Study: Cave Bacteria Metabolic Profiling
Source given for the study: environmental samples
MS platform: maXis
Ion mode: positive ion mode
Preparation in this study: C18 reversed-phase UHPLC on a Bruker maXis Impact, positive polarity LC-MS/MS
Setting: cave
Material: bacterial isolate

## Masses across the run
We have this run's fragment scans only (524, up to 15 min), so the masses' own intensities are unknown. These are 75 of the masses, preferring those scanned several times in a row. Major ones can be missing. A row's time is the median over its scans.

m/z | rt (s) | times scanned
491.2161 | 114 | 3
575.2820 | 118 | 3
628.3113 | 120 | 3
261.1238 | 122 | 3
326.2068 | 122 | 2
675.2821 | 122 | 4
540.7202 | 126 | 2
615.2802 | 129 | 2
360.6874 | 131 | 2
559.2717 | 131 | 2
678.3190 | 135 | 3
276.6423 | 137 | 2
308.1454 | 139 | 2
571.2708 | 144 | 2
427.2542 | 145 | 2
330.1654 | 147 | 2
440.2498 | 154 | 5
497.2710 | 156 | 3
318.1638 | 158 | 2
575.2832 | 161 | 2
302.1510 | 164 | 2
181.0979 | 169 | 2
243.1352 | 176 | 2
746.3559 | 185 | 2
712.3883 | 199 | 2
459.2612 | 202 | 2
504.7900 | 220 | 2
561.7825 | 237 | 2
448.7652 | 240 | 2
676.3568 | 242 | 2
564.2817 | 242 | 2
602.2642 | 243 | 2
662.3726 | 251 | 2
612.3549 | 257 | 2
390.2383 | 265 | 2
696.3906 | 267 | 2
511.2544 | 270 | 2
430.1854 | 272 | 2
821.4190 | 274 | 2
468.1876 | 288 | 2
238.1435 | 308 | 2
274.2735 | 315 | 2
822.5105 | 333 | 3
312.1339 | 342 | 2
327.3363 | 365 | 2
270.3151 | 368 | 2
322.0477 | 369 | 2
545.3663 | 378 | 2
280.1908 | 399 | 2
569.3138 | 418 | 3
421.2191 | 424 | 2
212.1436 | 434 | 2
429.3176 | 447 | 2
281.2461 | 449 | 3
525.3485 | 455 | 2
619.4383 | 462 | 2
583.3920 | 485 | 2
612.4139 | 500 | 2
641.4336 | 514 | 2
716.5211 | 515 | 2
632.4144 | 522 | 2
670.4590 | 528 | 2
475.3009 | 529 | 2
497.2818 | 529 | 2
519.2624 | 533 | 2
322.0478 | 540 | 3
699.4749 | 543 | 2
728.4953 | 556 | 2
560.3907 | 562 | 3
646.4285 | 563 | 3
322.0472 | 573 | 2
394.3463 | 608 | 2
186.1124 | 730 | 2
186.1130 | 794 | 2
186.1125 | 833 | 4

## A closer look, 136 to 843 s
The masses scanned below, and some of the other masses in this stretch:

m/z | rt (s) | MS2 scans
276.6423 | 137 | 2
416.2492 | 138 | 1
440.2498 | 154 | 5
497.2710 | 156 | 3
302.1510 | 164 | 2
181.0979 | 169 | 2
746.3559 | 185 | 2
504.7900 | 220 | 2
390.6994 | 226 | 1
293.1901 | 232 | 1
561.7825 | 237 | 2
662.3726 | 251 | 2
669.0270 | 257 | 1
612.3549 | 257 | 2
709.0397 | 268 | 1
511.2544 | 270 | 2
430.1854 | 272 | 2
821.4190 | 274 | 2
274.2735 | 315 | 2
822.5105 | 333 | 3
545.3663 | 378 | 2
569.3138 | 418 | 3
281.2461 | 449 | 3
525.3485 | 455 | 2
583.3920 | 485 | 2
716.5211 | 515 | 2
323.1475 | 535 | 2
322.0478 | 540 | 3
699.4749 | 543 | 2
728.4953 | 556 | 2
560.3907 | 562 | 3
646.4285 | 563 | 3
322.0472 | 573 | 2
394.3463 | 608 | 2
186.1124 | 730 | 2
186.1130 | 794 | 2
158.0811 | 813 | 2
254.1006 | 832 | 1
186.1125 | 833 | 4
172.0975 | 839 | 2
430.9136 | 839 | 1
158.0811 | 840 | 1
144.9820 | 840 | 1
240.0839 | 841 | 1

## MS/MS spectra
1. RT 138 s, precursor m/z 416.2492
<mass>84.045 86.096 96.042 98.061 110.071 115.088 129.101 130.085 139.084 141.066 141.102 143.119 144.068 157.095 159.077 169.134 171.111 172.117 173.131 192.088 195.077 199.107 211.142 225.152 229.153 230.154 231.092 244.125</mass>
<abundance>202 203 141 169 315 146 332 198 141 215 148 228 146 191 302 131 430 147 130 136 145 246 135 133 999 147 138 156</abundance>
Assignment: Low-mass fragments fit 115.088 C5H11N2O+, 86.096 C5H12N+, 84.045 C4H6NO+. Possible markers: 86.096 (leucine or isoleucine immonium), 84.045 (glutamate or glutamine fragment).

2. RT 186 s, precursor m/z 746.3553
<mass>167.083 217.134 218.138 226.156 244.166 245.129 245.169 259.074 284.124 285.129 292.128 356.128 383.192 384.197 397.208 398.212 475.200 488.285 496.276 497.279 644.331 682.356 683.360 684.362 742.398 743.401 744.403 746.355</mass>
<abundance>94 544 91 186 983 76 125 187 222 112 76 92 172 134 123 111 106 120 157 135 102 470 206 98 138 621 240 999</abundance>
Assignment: Ion C35H52N7O9S+, likely [M+H]+ of C35H51N7O9S; structure open. Class: Polypeptides.
Ranked candidates for C35H51N7O9S [M+H]+:
  CS(=O)CCC(NC(=O)C1CCC(=O)N1)C(=O)N1CCCC1C(=O)NC(Cc1ccccc1)C(=O)N1CCCC1C(=O)NC(CCCCN)C(=O)O (in silico) (0.12)
  something else (0.88)
Assigned peaks:
  167.083 C8H11N2O2+
  217.134 C13H17N2O+
  226.156 C11H20N3O2+
  244.166 C11H22N3O3+
  245.129 C14H17N2O2+
  746.355 C35H52N7O9S+ (precursor)

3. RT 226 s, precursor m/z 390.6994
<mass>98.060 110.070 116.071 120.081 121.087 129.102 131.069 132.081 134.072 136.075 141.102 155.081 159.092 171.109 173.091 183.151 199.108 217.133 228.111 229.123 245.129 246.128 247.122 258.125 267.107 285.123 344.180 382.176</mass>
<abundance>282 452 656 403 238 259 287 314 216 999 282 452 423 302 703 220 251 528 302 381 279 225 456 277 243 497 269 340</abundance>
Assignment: Low-mass fragments fit 116.071 C5H10NO2+.

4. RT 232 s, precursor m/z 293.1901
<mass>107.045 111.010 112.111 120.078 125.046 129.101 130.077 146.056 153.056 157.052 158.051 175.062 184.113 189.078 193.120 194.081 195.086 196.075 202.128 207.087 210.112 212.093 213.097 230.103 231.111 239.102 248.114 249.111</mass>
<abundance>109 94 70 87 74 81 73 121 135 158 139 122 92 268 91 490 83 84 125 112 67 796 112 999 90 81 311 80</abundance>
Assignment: Mass differences fit C3H9NO2 to 202.128. Low-mass fragments fit 112.111 C7H14N+.

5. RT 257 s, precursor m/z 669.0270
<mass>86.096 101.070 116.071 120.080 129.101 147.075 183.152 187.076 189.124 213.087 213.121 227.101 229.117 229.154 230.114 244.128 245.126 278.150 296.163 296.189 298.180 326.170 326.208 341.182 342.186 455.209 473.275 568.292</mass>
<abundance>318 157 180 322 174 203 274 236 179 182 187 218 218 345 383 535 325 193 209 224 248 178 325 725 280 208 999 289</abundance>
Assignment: Low-mass fragments fit 147.075 C5H11N2O3+, 116.071 C5H10NO2+, 101.070 C4H9N2O+, 86.096 C5H12N+. Possible markers: 86.096 (leucine or isoleucine immonium).

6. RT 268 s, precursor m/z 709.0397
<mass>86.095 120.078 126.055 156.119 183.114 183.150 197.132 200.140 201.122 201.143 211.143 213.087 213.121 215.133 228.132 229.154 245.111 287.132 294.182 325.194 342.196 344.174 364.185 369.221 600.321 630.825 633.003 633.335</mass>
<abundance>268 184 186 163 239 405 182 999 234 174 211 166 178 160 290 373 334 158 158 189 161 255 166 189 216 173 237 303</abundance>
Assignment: Low-mass fragments fit 86.095 C5H12N+. Possible markers: 86.095 (leucine or isoleucine immonium).

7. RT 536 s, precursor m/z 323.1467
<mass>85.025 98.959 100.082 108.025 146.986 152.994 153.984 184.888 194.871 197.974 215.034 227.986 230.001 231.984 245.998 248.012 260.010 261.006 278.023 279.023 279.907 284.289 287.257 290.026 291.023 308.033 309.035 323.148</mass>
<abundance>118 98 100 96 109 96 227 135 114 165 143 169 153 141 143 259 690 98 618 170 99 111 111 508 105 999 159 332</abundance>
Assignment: No annotation.

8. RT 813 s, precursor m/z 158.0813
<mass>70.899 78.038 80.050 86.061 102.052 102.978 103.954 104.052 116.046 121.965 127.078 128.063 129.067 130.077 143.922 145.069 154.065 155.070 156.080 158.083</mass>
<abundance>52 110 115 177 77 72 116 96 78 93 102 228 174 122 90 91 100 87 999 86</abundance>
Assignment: Best ion formula, uncertain: C7H12NO3+. This scan alone may not settle the call. Much of the strong signal is not assigned to this ion.

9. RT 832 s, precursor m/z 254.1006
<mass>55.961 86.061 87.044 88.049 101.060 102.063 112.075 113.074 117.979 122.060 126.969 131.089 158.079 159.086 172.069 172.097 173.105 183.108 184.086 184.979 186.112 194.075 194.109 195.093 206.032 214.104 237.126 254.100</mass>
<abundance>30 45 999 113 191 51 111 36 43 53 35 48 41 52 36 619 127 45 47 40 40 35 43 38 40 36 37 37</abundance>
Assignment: [M+Na]+ of C10H17NO5; best candidate, uncertain: 2-[acetyl(2-acetyloxyethyl)amino]ethyl acetate, CC(=O)OCCN(CCOC(C)=O)C(C)=O.
Ranked candidates for C10H17NO5 [M+Na]+:
  2-[acetyl(2-acetyloxyethyl)amino]ethyl acetate, CC(=O)OCCN(CCOC(C)=O)C(C)=O (0.60)
  something else (0.40)
Assigned peaks:
  86.061 C4H8NO+
  87.044 C4H7O2+
  101.060 C5H9O2+
  122.060 C7H8NO+
  158.079 C5H13NNaO3+ (loss of C5H4O2)
  172.097 C8H14NO3+ (loss of C2H3NaO2)
  254.100 C10H17NNaO5+ (precursor)

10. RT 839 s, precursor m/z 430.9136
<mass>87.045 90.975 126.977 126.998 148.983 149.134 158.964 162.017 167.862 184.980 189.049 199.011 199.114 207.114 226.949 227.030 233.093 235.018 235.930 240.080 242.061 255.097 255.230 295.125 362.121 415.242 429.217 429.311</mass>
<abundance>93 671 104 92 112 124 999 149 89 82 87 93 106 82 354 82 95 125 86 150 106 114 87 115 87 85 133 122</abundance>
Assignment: Low-mass fragments fit 149.134 C11H17+, 87.045 C4H7O2+.

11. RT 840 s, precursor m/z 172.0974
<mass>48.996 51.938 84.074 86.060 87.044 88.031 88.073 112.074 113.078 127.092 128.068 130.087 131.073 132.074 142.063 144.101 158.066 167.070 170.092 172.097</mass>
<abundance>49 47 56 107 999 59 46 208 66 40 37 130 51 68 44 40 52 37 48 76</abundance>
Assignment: Ion C8H14NO3+, likely [M+H]+ of C8H13NO3; structure open.
Assigned peaks:
  86.060 C4H8NO+ (loss of C4H6O2)
  87.044 C4H7O2+ (loss of C4H7NO)
  112.074 C6H10NO+ (loss of C2H4O2)
  130.087 C6H12NO2+ (loss of C2H2O)

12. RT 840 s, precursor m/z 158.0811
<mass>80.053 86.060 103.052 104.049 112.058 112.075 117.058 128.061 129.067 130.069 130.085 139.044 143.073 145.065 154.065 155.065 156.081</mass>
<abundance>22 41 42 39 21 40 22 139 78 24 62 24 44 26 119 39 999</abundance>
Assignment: Best ion formula, uncertain: C7H12NO3+. This scan alone may not settle the call. Much of the strong signal is not assigned to this ion.

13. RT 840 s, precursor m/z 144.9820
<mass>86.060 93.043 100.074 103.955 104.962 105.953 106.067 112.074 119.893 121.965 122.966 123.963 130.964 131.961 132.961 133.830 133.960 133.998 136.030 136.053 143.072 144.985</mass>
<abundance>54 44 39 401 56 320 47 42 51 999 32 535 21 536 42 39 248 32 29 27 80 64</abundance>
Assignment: Likely inorganic or metal-containing ion.

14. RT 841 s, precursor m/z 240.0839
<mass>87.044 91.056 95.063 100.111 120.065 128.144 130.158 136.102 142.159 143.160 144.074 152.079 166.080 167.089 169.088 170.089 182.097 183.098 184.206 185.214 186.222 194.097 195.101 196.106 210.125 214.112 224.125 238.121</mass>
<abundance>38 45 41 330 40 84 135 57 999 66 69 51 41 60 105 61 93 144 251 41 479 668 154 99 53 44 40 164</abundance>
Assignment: Best ion formula, uncertain: C9H15NNaO5+. Another ion of the same compound would help confirm this. Much of the strong signal is not assigned to this ion.

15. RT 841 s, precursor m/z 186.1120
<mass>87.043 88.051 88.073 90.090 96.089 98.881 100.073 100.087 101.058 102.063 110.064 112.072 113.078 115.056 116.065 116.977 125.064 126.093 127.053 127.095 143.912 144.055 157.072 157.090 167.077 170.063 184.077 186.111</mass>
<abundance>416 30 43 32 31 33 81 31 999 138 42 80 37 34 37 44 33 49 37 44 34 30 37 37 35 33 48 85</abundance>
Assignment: Ion formula C9H16NO3+; adduct and structure open. This scan alone may not settle the call.
Assigned peaks:
  87.043 C4H7O2+ (loss of C5H9NO)
  101.058 C5H9O2+ (loss of C4H7NO)
  126.093 C7H12NO+ (loss of C2H4O2)
  186.111 C9H16NO3+ (precursor)

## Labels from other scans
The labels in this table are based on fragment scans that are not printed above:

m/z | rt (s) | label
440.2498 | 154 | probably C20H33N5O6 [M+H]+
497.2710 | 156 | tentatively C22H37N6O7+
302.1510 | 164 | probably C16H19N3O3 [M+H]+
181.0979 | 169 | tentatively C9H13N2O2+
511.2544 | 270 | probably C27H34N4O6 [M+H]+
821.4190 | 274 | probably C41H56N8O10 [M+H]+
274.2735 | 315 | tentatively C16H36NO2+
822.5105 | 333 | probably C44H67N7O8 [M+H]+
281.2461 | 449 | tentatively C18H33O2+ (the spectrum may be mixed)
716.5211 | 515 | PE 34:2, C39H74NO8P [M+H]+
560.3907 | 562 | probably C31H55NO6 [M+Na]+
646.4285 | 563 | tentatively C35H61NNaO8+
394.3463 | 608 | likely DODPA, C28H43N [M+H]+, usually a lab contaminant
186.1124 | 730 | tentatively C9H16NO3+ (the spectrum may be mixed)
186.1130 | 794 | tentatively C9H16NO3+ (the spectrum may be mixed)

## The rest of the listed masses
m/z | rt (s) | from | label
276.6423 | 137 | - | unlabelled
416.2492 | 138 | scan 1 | unlabelled
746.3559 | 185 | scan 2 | probably C35H51N7O9S [M+H]+
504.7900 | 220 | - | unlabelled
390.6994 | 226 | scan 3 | unlabelled
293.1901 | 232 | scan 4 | unlabelled
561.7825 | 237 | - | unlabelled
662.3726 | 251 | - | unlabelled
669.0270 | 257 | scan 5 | unlabelled
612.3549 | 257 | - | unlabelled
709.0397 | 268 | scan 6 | unlabelled
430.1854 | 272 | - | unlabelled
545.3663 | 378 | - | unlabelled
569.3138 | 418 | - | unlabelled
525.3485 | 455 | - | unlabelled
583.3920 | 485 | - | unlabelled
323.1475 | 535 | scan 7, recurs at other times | unlabelled (perhaps background, or a peak's tail)
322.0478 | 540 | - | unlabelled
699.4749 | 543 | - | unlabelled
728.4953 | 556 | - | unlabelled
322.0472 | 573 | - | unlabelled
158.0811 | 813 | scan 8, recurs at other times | tentatively C7H12NO3+ (the spectrum may be mixed) (perhaps background, or a peak's tail)
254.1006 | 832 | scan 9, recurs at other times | tentatively 2-[acetyl(2-acetyloxyethyl)amino]ethyl acetate, C10H17NO5 [M+Na]+, usually a lab contaminant (perhaps background, or a peak's tail)
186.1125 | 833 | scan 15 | probably C9H16NO3+
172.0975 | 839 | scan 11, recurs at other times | probably C8H13NO3 [M+H]+ (perhaps background, or a peak's tail)
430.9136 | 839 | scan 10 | unlabelled
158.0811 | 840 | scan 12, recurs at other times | tentatively C7H12NO3+ (the spectrum may be mixed) (perhaps background, or a peak's tail)
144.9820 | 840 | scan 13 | probably an inorganic or metal-containing ion
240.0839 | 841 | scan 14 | tentatively C9H15NNaO5+ (the spectrum may be mixed)